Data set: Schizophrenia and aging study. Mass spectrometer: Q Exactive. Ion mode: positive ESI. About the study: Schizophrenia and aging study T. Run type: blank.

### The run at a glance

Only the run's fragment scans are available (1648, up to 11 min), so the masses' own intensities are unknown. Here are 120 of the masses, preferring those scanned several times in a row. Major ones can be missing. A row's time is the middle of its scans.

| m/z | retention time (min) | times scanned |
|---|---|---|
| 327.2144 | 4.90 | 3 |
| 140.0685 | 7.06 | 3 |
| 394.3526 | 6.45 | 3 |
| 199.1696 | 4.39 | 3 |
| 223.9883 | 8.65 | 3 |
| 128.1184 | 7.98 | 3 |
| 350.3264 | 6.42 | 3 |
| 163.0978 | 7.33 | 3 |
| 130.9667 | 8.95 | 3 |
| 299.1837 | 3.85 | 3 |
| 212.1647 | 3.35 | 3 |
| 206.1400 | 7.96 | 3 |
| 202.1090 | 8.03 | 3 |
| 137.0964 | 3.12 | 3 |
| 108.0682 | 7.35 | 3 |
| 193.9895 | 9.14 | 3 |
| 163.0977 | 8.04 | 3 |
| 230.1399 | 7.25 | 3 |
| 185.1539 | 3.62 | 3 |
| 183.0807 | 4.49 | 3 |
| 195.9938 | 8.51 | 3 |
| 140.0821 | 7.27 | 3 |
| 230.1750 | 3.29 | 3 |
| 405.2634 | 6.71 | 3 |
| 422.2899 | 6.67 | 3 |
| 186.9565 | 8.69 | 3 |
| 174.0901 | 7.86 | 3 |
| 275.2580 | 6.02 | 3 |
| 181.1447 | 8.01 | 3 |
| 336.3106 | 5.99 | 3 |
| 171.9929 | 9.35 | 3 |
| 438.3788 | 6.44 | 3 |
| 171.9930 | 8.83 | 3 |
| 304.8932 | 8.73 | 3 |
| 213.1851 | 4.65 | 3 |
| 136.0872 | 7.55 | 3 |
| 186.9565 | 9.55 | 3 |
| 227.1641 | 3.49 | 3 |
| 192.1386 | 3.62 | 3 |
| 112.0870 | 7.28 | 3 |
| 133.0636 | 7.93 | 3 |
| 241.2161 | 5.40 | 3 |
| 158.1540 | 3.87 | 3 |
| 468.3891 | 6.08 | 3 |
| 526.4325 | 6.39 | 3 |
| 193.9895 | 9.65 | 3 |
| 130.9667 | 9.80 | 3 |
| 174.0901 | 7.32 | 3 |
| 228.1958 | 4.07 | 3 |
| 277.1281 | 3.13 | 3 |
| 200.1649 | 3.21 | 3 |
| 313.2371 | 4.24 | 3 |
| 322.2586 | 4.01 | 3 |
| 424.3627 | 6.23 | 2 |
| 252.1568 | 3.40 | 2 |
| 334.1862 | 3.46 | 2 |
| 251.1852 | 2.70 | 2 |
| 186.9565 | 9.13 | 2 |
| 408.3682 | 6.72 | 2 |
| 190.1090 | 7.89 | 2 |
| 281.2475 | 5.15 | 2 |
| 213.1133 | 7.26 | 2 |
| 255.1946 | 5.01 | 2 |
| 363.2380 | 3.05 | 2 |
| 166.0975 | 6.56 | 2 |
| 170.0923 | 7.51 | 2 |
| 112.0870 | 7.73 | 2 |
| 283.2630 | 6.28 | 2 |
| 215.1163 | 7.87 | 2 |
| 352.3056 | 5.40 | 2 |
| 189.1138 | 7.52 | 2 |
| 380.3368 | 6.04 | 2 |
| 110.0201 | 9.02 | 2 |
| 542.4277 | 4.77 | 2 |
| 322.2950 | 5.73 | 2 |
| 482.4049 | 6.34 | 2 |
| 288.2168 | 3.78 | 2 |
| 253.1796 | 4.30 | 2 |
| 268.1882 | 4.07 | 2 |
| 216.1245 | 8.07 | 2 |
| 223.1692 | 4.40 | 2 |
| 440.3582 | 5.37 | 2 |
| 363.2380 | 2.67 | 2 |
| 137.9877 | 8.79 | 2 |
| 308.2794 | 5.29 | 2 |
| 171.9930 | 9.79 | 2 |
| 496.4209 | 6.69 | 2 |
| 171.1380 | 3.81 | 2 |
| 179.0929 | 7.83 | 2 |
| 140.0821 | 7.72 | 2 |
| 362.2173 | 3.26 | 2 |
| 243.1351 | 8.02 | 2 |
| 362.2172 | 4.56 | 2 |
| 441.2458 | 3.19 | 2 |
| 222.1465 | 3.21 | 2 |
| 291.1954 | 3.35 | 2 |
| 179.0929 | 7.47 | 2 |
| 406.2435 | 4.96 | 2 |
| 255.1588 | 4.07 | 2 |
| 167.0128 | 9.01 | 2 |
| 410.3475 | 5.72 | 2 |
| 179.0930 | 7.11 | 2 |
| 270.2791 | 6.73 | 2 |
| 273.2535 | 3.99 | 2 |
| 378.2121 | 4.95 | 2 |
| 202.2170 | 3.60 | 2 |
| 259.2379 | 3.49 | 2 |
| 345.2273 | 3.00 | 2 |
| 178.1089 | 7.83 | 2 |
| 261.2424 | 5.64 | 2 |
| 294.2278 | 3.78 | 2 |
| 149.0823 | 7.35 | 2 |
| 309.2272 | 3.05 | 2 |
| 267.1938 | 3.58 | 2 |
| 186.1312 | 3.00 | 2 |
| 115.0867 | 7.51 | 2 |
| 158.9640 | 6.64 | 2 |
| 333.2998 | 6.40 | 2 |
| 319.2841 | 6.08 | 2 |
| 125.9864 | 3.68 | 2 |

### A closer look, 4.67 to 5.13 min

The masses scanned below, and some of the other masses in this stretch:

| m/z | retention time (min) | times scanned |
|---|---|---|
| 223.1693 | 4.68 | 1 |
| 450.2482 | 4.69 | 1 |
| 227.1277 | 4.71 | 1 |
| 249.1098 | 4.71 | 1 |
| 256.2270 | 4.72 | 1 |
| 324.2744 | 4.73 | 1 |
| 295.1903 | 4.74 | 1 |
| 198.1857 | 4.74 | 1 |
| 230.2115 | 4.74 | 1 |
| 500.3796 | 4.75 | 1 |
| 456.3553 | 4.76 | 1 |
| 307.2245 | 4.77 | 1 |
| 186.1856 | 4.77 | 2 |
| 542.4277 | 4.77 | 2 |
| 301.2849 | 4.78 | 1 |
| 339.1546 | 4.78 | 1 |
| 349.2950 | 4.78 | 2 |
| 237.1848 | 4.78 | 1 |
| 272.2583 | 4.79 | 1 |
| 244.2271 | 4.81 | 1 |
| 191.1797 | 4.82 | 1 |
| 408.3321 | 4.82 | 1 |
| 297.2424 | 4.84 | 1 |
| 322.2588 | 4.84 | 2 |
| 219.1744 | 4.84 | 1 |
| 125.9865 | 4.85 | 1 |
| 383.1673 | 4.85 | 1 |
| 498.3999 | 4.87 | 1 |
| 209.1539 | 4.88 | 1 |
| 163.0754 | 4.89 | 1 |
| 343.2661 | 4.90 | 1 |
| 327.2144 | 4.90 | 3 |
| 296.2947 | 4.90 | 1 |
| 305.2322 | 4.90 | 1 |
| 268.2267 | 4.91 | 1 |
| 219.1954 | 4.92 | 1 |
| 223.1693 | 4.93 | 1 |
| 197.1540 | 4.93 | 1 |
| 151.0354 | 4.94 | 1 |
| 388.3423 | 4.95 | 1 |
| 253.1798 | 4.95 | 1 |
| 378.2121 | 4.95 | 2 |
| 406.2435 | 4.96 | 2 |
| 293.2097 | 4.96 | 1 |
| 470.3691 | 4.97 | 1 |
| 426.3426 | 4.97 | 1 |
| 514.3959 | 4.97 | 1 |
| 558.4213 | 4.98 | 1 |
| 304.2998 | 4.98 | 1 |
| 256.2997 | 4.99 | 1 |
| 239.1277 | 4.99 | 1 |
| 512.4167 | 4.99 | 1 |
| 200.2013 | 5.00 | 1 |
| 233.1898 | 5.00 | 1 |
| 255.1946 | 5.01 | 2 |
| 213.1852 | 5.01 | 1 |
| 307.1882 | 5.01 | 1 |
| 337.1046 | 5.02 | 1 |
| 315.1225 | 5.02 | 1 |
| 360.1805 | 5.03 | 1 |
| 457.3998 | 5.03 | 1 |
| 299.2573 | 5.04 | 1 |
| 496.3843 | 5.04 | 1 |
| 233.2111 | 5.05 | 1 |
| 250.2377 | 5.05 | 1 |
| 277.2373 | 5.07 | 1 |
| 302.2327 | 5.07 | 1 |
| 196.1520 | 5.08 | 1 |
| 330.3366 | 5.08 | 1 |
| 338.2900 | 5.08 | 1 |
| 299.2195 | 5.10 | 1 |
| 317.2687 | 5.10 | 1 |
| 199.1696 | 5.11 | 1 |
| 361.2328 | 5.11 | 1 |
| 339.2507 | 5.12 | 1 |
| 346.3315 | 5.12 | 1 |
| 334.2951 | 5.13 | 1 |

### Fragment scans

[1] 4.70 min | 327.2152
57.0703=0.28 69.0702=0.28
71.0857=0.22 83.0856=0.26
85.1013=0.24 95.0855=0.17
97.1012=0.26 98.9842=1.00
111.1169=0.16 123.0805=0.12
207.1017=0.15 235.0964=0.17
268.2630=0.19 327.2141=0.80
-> By mass alone: 123.0805 C8H11O+, 111.1169 C8H15+, 97.1012 C7H13+, 95.0855 C7H11+, 85.1013 C6H13+, 83.0856 C6H11+, 71.0857 C5H11+, 69.0702 C5H9+, 57.0703 C4H9+. No formula scored well. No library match.

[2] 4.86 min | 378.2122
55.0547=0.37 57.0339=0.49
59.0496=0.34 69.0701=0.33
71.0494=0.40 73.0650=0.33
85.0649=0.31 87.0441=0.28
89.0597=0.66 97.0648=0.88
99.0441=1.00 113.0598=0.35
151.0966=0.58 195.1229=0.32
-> C17H32NO8+; most likely C17H28O8 as [M+NH4]+. No structure assigned. Confidence 0.79.
Ranked candidates for C17H28O8 [M+NH4]+: C(OCC(COCC1CO1)(COCC1CO1)COCC1CO1)C1CO1: 0.37; not listed: 0.63
Fragment ions: 195.1229 C8H19O5+; 151.0966 C6H15O4+; 113.0598 C6H9O2+; 99.0441 C5H7O2+; 97.0648 C6H9O+; 89.0597 C4H9O2+; 87.0441 C4H7O2+; 85.0649 C5H9O+; 73.0650 C4H9O+; 71.0494 C4H7O+; 69.0701 C5H9+; 59.0496 C3H7O+; 57.0339 C3H5O+; 55.0547 C4H7+

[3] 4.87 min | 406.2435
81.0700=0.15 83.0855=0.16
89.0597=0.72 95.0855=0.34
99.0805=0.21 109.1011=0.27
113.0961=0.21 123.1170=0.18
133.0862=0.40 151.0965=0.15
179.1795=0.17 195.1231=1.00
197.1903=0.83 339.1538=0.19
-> C19H36NO8+; most likely C19H32O8 as [M+NH4]+. No structure assigned. Confidence 0.86.
Fragment ions: 197.1903 C13H25O+; 195.1231 C8H19O5+; 179.1795 C13H23+; 151.0965 C6H15O4+; 133.0862 C6H13O3+; 123.1170 C9H15+; 113.0961 C7H13O+; 109.1011 C8H13+; 99.0805 C6H11O+; 95.0855 C7H11+; 89.0597 C4H9O2+; 83.0855 C6H11+; 81.0700 C6H9+

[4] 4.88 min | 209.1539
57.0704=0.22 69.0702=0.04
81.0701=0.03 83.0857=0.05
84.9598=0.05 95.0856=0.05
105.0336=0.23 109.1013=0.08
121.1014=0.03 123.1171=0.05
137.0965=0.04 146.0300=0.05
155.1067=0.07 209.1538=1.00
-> Ion formula C13H21O2+; adduct and structure open. Confidence 0.94.
Fragment ions: 209.1538 C13H21O2+ precursor; 155.1067 C9H15O2+ (loss of C4H6); 137.0965 C9H13O+ (loss of C4H8O); 123.1171 C9H15+ (loss of C4H6O2); 121.1014 C9H13+ (loss of C4H8O2); 109.1013 C8H13+; 105.0336 C7H5O+; 95.0856 C7H11+; 83.0857 C6H11+; 81.0701 C6H9+; 69.0702 C5H9+; 57.0704 C4H9+

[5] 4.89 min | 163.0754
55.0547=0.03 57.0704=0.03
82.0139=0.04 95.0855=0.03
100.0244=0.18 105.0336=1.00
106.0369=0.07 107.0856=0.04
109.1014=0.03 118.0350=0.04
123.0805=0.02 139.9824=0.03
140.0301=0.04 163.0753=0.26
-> Ion formula C10H11O2+; adduct and structure open. Confidence 0.94.
Fragment ions: 163.0753 C10H11O2+ precursor; 105.0336 C7H5O+ (loss of C3H6O)

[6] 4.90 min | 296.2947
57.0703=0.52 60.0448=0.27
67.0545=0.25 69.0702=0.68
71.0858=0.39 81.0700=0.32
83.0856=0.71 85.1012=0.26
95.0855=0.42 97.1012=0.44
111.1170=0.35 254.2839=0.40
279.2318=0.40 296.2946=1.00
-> Ion formula C19H38NO+; adduct and structure open. Confidence 0.99.
Fragment ions: 296.2946 C19H38NO+ precursor; 254.2839 C17H36N+ (loss of C2H2O); 111.1170 C8H15+; 97.1012 C7H13+; 95.0855 C7H11+; 85.1012 C6H13+; 83.0856 C6H11+; 81.0700 C6H9+; 71.0858 C5H11+; 69.0702 C5H9+; 67.0545 C5H7+; 60.0448 C2H6NO+; 57.0703 C4H9+

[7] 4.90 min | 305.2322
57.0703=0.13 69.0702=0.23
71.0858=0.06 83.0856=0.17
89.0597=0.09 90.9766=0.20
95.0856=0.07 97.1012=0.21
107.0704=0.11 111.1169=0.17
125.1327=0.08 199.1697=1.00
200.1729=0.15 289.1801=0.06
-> C16H33O5+; most likely C16H32O5 as [M+H]+. No structure assigned. Confidence 0.99.
Fragment ions: 199.1697 C12H23O2+; 125.1327 C9H17+; 111.1169 C8H15+; 107.0704 C4H11O3+; 97.1012 C7H13+; 95.0856 C7H11+; 89.0597 C4H9O2+; 83.0856 C6H11+; 71.0858 C5H11+; 69.0702 C5H9+; 57.0703 C4H9+

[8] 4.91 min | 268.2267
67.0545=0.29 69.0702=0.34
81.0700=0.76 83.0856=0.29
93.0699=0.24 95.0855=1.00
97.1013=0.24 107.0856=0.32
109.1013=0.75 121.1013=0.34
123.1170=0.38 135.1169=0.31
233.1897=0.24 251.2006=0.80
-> Ion formula C16H30NO2+; adduct and structure open. Confidence 0.96.
Fragment ions: 251.2006 C16H27O2+ (loss of NH3); 233.1897 C16H25O+ (loss of H2O + NH3); 135.1169 C10H15+; 123.1170 C9H15+; 121.1013 C9H13+; 109.1013 C8H13+; 107.0856 C8H11+; 97.1013 C7H13+; 95.0855 C7H11+; 93.0699 C7H9+; 83.0856 C6H11+; 81.0700 C6H9+; 69.0702 C5H9+; 67.0545 C5H7+

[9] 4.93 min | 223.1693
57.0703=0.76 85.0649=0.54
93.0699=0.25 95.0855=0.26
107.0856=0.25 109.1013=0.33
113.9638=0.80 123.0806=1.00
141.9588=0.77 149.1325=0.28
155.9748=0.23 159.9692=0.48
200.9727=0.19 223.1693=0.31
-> Ion formula C14H23O2+; adduct and structure open. Confidence 1.00.
Fragment ions: 223.1693 C14H23O2+ precursor; 149.1325 C11H17+ (loss of C3H6O2); 123.0806 C8H11O+; 109.1013 C8H13+; 107.0856 C8H11+; 95.0855 C7H11+; 93.0699 C7H9+; 85.0649 C5H9O+; 57.0703 C4H9+

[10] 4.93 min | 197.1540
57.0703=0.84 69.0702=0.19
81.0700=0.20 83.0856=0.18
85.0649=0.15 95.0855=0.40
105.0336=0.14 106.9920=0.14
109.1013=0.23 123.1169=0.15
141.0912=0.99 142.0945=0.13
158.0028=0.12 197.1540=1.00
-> C12H21O2+; most likely C12H20O2 as [M+H]+. No structure assigned. Confidence 0.94.
Fragment ions: 197.1540 C12H21O2+ precursor; 141.0912 C8H13O2+ (loss of C4H8); 123.1169 C9H15+ (loss of C3H6O2); 109.1013 C8H13+ (loss of C4H8O2); 95.0855 C7H11+; 85.0649 C5H9O+; 83.0856 C6H11+; 81.0700 C6H9+; 69.0702 C5H9+; 57.0703 C4H9+

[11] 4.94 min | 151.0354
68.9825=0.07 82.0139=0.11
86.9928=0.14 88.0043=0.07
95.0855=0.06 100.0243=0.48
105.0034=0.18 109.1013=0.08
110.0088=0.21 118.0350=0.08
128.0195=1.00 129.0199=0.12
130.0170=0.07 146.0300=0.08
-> Likely magnesium adduct ion: MgC5H7N2O2+. Confidence 0.79.

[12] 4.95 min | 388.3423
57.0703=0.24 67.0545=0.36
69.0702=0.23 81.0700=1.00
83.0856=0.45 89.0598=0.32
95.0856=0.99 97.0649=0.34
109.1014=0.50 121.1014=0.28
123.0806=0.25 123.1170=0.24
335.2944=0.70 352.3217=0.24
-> Ion formula C22H46NO4+; adduct and structure open. Confidence 0.99. Class: Fatty Acyls.
Fragment ions: 352.3217 C22H42NO2+ (loss of 2 H2O); 335.2944 C22H39O2+ (loss of 2 H2O + NH3); 123.1170 C9H15+; 123.0806 C8H11O+; 121.1014 C9H13+; 109.1014 C8H13+; 97.0649 C6H9O+; 95.0856 C7H11+; 83.0856 C6H11+; 81.0700 C6H9+; 69.0702 C5H9+; 67.0545 C5H7+; 57.0703 C4H9+

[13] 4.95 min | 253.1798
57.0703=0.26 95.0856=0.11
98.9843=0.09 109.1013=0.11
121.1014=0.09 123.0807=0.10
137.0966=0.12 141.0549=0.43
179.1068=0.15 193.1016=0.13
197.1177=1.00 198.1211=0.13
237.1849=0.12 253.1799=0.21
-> Ion formula C15H25O3+; adduct and structure open. Confidence 1.00.
Fragment ions: 253.1799 C15H25O3+ precursor; 197.1177 C11H17O3+ (loss of C4H8); 179.1068 C11H15O2+ (loss of C4H10O); 141.0549 C7H9O3+; 137.0966 C9H13O+; 123.0807 C8H11O+; 121.1014 C9H13+; 109.1013 C8H13+; 95.0856 C7H11+; 57.0703 C4H9+

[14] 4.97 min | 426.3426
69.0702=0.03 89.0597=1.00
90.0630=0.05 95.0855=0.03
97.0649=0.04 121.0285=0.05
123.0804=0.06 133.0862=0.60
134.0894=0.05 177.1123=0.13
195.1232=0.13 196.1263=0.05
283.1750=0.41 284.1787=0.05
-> C21H48NO7+; most likely C21H44O7 as [M+NH4]+. No structure assigned. Confidence 0.92. Class: Organooxygen compounds.
Ranked candidates for C21H44O7 [M+NH4]+: CCCCCCC(CC)OCCOCCOCCOCCOCCOCCO: 0.07; CCCCCCCC(C)OCCOCCOCCOCCOCCOCCO (in silico): 0.06; CCCCCCCCCOCCOCCOCCOCCOCCOCCO: 0.05; CCCCC(CCCC)OCCOCCOCCOCCOCCOCCO (in silico): 0.04; CCCCCC(CCC)OCCOCCOCCOCCOCCOCCO: 0.03; not listed: 0.75
Fragment ions: 283.1750 C12H27O7+; 195.1232 C8H19O5+; 177.1123 C8H17O4+; 133.0862 C6H13O3+; 123.0804 C8H11O+; 121.0285 C7H5O2+; 97.0649 C6H9O+; 89.0597 C4H9O2+

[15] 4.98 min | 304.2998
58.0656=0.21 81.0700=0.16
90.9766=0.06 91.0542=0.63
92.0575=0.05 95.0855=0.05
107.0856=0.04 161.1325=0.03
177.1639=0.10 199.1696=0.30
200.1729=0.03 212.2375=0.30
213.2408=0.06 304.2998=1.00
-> [M]+ of C21H38N; probably Benzododecinium, CCCCCCCCCCCC[N+](C)(C)Cc1ccccc1 or a near isomer. Confidence 0.82. Class: Benzene and substituted derivatives. This scan alone may not settle the call.
Fragment ions: 304.2998 C21H38N+ precursor; 212.2375 C14H30N+ (loss of C7H8); 177.1639 C13H21+; 161.1325 C12H17+; 107.0856 C8H11+; 95.0855 C7H11+; 91.0542 C7H7+; 81.0700 C6H9+; 58.0656 C3H8N+

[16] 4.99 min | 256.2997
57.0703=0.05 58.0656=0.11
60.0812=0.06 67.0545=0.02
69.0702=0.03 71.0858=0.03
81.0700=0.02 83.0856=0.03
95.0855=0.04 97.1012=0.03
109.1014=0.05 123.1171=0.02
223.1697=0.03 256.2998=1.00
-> Ion formula C17H38N+; adduct and structure open.

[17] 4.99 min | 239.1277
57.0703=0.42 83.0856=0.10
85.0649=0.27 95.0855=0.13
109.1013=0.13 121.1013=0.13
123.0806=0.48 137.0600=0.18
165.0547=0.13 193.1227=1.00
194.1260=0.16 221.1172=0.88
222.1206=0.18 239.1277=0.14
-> C13H19O4+; most likely C13H18O4 as [M+H]+. No structure assigned. Confidence 0.90. Class: Benzene and substituted derivatives. This scan alone may not settle the call.
Fragment ions: 239.1277 C13H19O4+ precursor; 221.1172 C13H17O3+ (loss of H2O); 193.1227 C12H17O2+ (loss of CH2O2); 165.0547 C9H9O3+ (loss of C4H10O); 137.0600 C8H9O2+; 123.0806 C8H11O+; 121.1013 C9H13+; 109.1013 C8H13+; 95.0855 C7H11+; 85.0649 C5H9O+; 83.0856 C6H11+; 57.0703 C4H9+

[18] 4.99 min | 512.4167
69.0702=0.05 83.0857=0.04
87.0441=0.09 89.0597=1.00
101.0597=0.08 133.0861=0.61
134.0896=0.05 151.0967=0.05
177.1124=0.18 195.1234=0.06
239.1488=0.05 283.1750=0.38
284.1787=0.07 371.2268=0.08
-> C26H58NO8+; most likely C26H54O8 as [M+NH4]+. No structure assigned. Confidence 0.79.
Ranked candidates for C26H54O8 [M+NH4]+: CCCCCCCCCCCCC(O)COCCOCCOCCOCCOCCOCCO: 0.05; Dodecylheptaglycol, CCCCCCCCCCCCOCCOCCOCCOCCOCCOCCOCCO: 0.05; not listed: 0.90
Fragment ions: 283.1750 C12H27O7+; 239.1488 C10H23O6+; 195.1234 C8H19O5+; 177.1124 C8H17O4+; 151.0967 C6H15O4+; 133.0861 C6H13O3+; 101.0597 C5H9O2+; 89.0597 C4H9O2+; 87.0441 C4H7O2+; 69.0702 C5H9+

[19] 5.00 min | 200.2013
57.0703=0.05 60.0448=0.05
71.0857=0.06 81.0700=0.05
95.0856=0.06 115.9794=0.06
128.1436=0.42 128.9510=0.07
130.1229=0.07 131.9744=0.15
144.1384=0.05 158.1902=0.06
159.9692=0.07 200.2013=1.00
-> Best ion formula, uncertain: C12H26NO+. Confidence 0.68.
Fragment ions: 200.2013 C12H26NO+ precursor; 158.1902 C10H24N+ (loss of C2H2O); 144.1384 C8H18NO+ (loss of C4H8); 130.1229 C7H16NO+ (loss of C5H10); 128.1436 C8H18N+ (loss of C4H8O); 95.0856 C7H11+; 81.0700 C6H9+; 71.0857 C5H11+; 60.0448 C2H6NO+; 57.0703 C4H9+

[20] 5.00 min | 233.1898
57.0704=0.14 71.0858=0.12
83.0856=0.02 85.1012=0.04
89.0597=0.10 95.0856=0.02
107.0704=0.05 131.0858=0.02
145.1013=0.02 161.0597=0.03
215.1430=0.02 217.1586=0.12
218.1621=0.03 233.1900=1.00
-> Ion formula C16H25O+; adduct and structure open. Confidence 0.99.
Fragment ions: 233.1900 C16H25O+ precursor; 217.1586 C15H21O+ (loss of CH4); 145.1013 C11H13+ (loss of C5H12O); 131.0858 C10H11+; 95.0856 C7H11+; 85.1012 C6H13+; 83.0856 C6H11+; 71.0858 C5H11+; 57.0704 C4H9+

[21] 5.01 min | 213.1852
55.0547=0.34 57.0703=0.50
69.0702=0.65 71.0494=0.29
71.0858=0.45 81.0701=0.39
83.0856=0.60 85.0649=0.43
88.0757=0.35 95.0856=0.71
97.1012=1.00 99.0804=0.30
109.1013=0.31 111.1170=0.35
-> Ion formula C13H25O2+; adduct and structure open. Confidence 1.00.
Ranked candidates: 13-Hydroxytridecanoic acid, O=C(O)CCCCCCCCCCCCO as [M+H-H2O]+: 0.04; delta-Tridecalactone, CCCCCCCCC1CCCC(=O)O1 as [M+H]+: 0.04; 8-hydroxytridecanoic acid, CCCCCC(O)CCCCCCC(=O)O as [M+H-H2O]+: 0.03; not listed: 0.89
Fragment ions: 111.1170 C8H15+; 109.1013 C8H13+; 99.0804 C6H11O+; 97.1012 C7H13+; 95.0856 C7H11+; 85.0649 C5H9O+; 83.0856 C6H11+; 81.0701 C6H9+; 71.0858 C5H11+; 71.0494 C4H7O+; 69.0702 C5H9+; 57.0703 C4H9+; 55.0547 C4H7+

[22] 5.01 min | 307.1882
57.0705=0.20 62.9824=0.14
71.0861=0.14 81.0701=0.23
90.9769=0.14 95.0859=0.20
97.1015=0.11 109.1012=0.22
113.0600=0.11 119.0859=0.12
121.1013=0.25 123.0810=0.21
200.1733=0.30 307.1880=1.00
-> Best ion formula, uncertain: C16H28NaO4+. This ion alone may not settle the call. Confidence 0.59.
Fragment ions: 307.1880 C16H28NaO4+ precursor; 123.0810 C8H11O+; 121.1013 C9H13+; 119.0859 C9H11+; 113.0600 C6H9O2+; 109.1012 C8H13+; 97.1015 C7H13+; 95.0859 C7H11+; 81.0701 C6H9+; 71.0861 C5H11+; 57.0705 C4H9+

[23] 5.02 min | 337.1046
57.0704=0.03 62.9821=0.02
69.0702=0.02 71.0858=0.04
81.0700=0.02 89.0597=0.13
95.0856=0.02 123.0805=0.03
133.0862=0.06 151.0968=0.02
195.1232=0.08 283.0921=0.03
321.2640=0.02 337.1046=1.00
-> [M+Na]+ of C18H18O5, probably Diethylene glycol dibenzoate, O=C(OCCOCCOC(=O)c1ccccc1)c1ccccc1. This ion alone may not settle the call. Confidence 0.79.
Fragment ions: 337.1046 C18H18NaO5+ precursor; 123.0805 C8H11O+; 95.0856 C7H11+; 81.0700 C6H9+; 71.0858 C5H11+; 69.0702 C5H9+; 57.0704 C4H9+

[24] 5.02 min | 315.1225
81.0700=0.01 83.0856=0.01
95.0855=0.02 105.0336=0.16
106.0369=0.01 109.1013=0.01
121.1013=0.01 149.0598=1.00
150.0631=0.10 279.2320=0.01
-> Appears at about the same time as scan 23, and the two masses fit one molecule, C18H18O5, as [M+Na]+ there and [M+H]+ here. [M+H]+ of C18H18O5, probably Diethylene glycol dibenzoate, O=C(OCCOCCOC(=O)c1ccccc1)c1ccccc1. Confidence 0.84.
Ranked candidates for C18H18O5 [M+H]+: Diethylene glycol dibenzoate, O=C(OCCOCCOC(=O)c1ccccc1)c1ccccc1: 0.84; not listed: 0.16
Fragment ions: 149.0598 C9H9O2+ (*CCOC(=O)c1ccccc1); 105.0336 C7H5O+ benzoyl

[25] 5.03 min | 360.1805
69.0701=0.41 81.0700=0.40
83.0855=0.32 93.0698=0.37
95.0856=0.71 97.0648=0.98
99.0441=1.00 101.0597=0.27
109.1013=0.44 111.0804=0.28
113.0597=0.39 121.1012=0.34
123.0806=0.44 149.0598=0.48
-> Ion formula C20H26NO5+; adduct and structure open. Confidence 0.97.
Fragment ions: 149.0598 C9H9O2+; 123.0806 C8H11O+; 121.1012 C9H13+; 113.0597 C6H9O2+; 111.0804 C7H11O+; 109.1013 C8H13+; 101.0597 C5H9O2+; 99.0441 C5H7O2+; 97.0648 C6H9O+; 95.0856 C7H11+; 93.0698 C7H9+; 83.0855 C6H11+; 81.0700 C6H9+; 69.0701 C5H9+

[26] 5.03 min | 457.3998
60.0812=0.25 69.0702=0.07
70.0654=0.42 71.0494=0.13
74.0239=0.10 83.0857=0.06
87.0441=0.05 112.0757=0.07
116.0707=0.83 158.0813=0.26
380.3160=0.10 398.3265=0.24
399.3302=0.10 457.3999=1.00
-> Mass differences fit C3H9N to 398.3265. Formula candidates: C26H53N2O4+, score 0.63. If right, neutral C26H52N2O4, [M+H]+. Under C26H53N2O4+: assigned ions: 398.3265 C23H44NO4+, 380.3160 C23H42NO3+, 158.0813 C7H12NO3+, 116.0707 C5H10NO2+, 112.0757 C6H10NO+, 87.0441 C4H7O2+, 83.0857 C6H11+, 74.0239 C2H4NO2+, 71.0494 C4H7O+, 70.0654 C4H8N+, 69.0702 C5H9+, 60.0812 C3H10N+. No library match.

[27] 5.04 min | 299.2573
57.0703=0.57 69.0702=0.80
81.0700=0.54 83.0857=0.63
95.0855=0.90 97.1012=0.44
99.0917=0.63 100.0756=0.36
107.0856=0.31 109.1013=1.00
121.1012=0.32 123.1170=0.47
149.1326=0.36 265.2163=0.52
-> Ion formula C18H35O3+; adduct and structure open. Confidence 1.00.
Fragment ions: 265.2163 C17H29O2+; 149.1326 C11H17+; 123.1170 C9H15+; 121.1012 C9H13+; 109.1013 C8H13+; 107.0856 C8H11+; 97.1012 C7H13+; 95.0855 C7H11+; 83.0857 C6H11+; 81.0700 C6H9+; 69.0702 C5H9+; 57.0703 C4H9+

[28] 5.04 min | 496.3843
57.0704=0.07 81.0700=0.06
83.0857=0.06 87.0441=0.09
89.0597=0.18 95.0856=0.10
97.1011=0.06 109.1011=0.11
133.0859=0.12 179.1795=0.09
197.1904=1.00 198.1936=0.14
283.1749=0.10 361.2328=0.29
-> C25H54NO8+; most likely C25H50O8 as [M+NH4]+. No structure assigned. Confidence 0.84.
Fragment ions: 283.1749 C12H27O7+; 197.1904 C13H25O+; 179.1795 C13H23+; 133.0859 C6H13O3+; 109.1011 C8H13+; 97.1011 C7H13+; 95.0856 C7H11+; 89.0597 C4H9O2+; 87.0441 C4H7O2+; 83.0857 C6H11+; 81.0700 C6H9+; 57.0704 C4H9+

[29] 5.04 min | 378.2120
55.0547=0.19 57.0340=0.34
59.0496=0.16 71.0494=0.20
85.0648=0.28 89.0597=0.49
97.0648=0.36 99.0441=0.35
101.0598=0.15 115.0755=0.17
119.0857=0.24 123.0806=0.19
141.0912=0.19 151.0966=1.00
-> C17H32NO8+; most likely C17H28O8 as [M+NH4]+. No structure assigned. Confidence 0.78.
Ranked candidates for C17H28O8 [M+NH4]+: C(OCC(COCC1CO1)(COCC1CO1)COCC1CO1)C1CO1: 0.37; not listed: 0.63
Fragment ions: 151.0966 C6H15O4+; 141.0912 C8H13O2+; 123.0806 C8H11O+; 119.0857 C9H11+; 115.0755 C6H11O2+; 101.0598 C5H9O2+; 99.0441 C5H7O2+; 97.0648 C6H9O+; 89.0597 C4H9O2+; 85.0648 C5H9O+; 71.0494 C4H7O+; 59.0496 C3H7O+; 57.0340 C3H5O+; 55.0547 C4H7+

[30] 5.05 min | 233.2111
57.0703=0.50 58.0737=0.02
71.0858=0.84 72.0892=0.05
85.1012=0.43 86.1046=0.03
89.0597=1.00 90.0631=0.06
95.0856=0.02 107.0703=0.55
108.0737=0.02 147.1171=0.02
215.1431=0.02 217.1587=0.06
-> Tentatively 2-(2-nonoxyethoxy)ethanol, CCCCCCCCCOCCOCCO (C13H28O3, [M+H]+). Confidence 0.57. Class: Organooxygen compounds.
Ranked candidates for C13H28O3 [M+H]+: 2-(2-nonoxyethoxy)ethanol, CCCCCCCCCOCCOCCO: 0.57; 2-[2-(7-methyloctoxy)ethoxy]ethanol, CC(C)CCCCCCOCCOCCO: 0.04; not listed: 0.39
Fragment ions: 107.0703 C4H11O3+; 85.1012 C6H13+; 71.0858 C5H11+; 57.0703 C4H9+

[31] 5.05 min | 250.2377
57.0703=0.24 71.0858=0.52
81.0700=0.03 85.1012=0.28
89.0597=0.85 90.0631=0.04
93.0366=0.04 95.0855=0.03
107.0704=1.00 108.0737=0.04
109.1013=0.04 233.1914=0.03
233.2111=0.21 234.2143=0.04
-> Comes out with scan 30, and together they fit one molecule, C13H28O3, as [M+H]+ there and [M+NH4]+ here. So this ion is probably C13H32NO3+.
Ranked candidates for C13H28O3 [M+NH4]+: 2-(2-nonoxyethoxy)ethanol, CCCCCCCCCOCCOCCO: 0.41; 2-[2-(7-methyloctoxy)ethoxy]ethanol, CC(C)CCCCCCOCCOCCO: 0.09; 2-[2-(6-methyloctoxy)ethoxy]ethanol, CCC(C)CCCCCOCCOCCO: 0.04; not listed: 0.46
Fragment ions: 233.2111 C13H29O3+ (loss of NH3); 107.0704 C4H11O3+; 85.1012 C6H13+; 71.0858 C5H11+; 57.0703 C4H9+

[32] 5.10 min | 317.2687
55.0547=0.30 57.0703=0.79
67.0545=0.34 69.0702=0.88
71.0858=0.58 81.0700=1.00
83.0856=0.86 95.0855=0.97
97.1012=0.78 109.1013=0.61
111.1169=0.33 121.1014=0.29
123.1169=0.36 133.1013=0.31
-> Level 3: C18H36O4 | [M+H]+ | 9,10-Dihydroxystearic acid or isomer | CCCCCCCCC(O)C(O)CCCCCCCC(=O)O Lipid shorthand: FA 18:0;O2. Chain, branch and double-bond positions are not determined. Belongs to Lipids and lipid-like molecules > Fatty Acyls.
Fragment ions: 109.1013 C8H13+; 97.1012 C7H13+; 95.0855 C7H11+; 83.0856 C6H11+; 81.0700 C6H9+; 71.0858 C5H11+; 69.0702 C5H9+; 67.0545 C5H7+; 57.0703 C4H9+; 55.0547 C4H7+

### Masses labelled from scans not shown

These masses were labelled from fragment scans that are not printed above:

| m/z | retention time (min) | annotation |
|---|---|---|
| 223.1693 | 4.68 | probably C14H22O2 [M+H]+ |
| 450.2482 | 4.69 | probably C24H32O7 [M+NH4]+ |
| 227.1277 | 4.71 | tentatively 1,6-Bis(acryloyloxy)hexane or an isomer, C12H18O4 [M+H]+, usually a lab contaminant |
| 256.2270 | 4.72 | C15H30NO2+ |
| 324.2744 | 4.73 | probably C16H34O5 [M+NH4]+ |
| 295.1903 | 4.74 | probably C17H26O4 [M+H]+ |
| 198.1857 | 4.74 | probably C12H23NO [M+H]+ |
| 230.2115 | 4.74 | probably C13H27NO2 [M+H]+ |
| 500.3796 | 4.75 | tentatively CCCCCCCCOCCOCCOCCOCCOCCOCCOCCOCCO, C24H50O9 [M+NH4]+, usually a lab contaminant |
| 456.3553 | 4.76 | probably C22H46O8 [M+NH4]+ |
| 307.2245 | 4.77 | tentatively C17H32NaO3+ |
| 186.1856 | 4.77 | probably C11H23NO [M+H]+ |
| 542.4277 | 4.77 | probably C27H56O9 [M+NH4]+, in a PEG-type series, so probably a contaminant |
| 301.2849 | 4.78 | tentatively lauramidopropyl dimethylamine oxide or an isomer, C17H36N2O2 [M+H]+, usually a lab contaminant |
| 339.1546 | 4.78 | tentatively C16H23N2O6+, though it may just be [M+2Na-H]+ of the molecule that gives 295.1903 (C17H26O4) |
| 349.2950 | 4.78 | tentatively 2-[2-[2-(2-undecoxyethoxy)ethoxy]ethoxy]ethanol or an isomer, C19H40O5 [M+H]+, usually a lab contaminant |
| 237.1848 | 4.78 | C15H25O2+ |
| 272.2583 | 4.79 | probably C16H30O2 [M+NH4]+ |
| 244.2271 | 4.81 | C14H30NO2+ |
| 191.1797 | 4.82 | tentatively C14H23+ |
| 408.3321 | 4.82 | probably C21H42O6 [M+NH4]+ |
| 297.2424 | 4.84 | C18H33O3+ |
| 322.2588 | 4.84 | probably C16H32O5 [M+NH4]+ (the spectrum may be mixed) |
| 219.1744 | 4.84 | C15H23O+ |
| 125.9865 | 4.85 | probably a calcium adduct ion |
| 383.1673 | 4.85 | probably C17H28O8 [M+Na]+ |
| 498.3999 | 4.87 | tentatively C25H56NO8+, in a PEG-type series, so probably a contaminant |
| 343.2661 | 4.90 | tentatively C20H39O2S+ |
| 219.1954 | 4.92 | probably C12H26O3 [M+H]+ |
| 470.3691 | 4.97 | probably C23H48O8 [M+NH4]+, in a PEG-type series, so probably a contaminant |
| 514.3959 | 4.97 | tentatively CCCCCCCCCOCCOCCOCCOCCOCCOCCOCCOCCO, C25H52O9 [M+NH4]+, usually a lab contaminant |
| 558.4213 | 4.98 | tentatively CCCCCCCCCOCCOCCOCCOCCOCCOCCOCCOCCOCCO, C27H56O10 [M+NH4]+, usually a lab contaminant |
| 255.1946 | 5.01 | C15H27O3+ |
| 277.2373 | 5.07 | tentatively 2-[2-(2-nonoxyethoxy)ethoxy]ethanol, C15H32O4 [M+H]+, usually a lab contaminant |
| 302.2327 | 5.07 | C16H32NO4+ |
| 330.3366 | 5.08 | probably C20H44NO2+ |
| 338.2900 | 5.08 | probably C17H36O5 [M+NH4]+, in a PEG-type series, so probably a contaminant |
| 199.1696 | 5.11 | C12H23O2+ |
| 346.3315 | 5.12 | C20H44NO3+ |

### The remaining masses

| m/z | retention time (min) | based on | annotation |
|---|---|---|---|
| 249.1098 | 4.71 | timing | probably [M+Na]+ of the molecule that gives 227.1277 (tentatively 1,6-Bis(acryloyloxy)hexane or an isomer), usually a lab contaminant |
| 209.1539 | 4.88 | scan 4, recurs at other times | C13H21O2+ (perhaps background, or a peak's tail) |
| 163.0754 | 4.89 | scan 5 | C10H11O2+ |
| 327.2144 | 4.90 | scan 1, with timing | probably [M+Na]+ of the molecule that gives 305.2322 (C16H32O5) |
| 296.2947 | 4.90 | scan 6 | C19H38NO+ |
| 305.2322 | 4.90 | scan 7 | probably C16H32O5 [M+H]+ |
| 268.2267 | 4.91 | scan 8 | C16H30NO2+ |
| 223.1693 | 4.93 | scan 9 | C14H23O2+ |
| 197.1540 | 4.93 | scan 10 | probably C12H20O2 [M+H]+ |
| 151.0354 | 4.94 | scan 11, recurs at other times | probably a magnesium adduct ion (perhaps background, or a peak's tail) |
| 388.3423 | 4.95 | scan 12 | C22H46NO4+ |
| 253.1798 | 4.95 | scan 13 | C15H25O3+ |
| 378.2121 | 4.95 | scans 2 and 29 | probably C17H28O8 [M+NH4]+ |
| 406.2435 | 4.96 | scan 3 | probably C19H32O8 [M+NH4]+ |
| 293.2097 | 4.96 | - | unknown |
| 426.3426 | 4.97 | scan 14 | probably C21H44O7 [M+NH4]+, in a PEG-type series, so probably a contaminant |
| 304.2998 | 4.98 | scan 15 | likely Benzododecinium or an isomer, C21H38N [M]+, usually a lab contaminant |
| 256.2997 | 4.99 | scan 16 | probably C17H38N+ |
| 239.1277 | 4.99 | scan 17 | probably C13H18O4 [M+H]+ |
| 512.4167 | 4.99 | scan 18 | probably C26H54O8 [M+NH4]+ |
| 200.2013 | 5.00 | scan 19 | tentatively C12H26NO+ |
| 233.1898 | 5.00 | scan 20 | C16H25O+ |
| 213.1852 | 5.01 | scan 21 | C13H25O2+ |
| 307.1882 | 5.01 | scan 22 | tentatively C16H28NaO4+ |
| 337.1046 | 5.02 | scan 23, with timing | probably [M+Na]+ of the molecule that gives 315.1225 (likely Diethylene glycol dibenzoate), usually a lab contaminant |
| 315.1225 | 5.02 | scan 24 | likely Diethylene glycol dibenzoate, C18H18O5 [M+H]+, usually a lab contaminant |
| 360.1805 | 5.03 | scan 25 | C20H26NO5+ |
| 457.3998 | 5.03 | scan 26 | unknown |
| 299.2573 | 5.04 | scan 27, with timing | probably [M+H-H2O]+ of the molecule that gives 317.2687 (tentatively 9,10-Dihydroxystearic acid or an isomer) |
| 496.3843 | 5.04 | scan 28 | probably C25H50O8 [M+NH4]+ |
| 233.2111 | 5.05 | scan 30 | tentatively 2-(2-nonoxyethoxy)ethanol, C13H28O3 [M+H]+, usually a lab contaminant |
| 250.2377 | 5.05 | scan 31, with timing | probably [M+NH4]+ of the molecule that gives 233.2111 (tentatively 2-(2-nonoxyethoxy)ethanol), usually a lab contaminant |
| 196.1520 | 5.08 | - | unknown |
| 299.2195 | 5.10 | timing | probably [M+Na]+ of the molecule that gives 277.2373 (tentatively 2-[2-(2-nonoxyethoxy)ethoxy]ethanol), usually a lab contaminant |
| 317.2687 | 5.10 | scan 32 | tentatively 9,10-Dihydroxystearic acid or an isomer, C18H36O4 [M+H]+ |
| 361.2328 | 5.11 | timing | probably [M+2Na-H]+ of the molecule that gives 317.2687 (tentatively 9,10-Dihydroxystearic acid or an isomer) |
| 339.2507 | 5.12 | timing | probably [M+Na]+ of the molecule that gives 317.2687 (tentatively 9,10-Dihydroxystearic acid or an isomer) |
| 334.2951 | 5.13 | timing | probably [M+NH4]+ of the molecule that gives 317.2687 (tentatively 9,10-Dihydroxystearic acid or an isomer) |

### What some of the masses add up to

- At 4.71 min, 2 masses probably come from one molecule, tentatively 1,6-Bis(acryloyloxy)hexane or an isomer (C12H18O4), usually a lab contaminant: 227.1277 [M+H]+ and 249.1098 [M+Na]+.
- At 4.90 min, 2 masses probably come from one molecule, C16H32O5: 305.2322 [M+H]+ and 327.2144 [M+Na]+.
- At 5.02 min, 2 masses probably come from one molecule, likely Diethylene glycol dibenzoate (C18H18O5), usually a lab contaminant: 315.1225 [M+H]+ and 337.1046 [M+Na]+.
- At 5.05 min, 2 masses probably come from one molecule, tentatively 2-(2-nonoxyethoxy)ethanol (C13H28O3), usually a lab contaminant: 233.2111 [M+H]+ and 250.2377 [M+NH4]+.
- At 5.07 min, 2 masses probably come from one molecule, tentatively 2-[2-(2-nonoxyethoxy)ethoxy]ethanol (C15H32O4), usually a lab contaminant: 277.2373 [M+H]+ and 299.2195 [M+Na]+.
- At 5.10 min, 5 masses probably come from one molecule, tentatively 9,10-Dihydroxystearic acid or an isomer (C18H36O4): 317.2687 [M+H]+, 339.2507 [M+Na]+, 334.2951 [M+NH4]+, 299.2573 [M+H-H2O]+ and 361.2328 [M+2Na-H]+.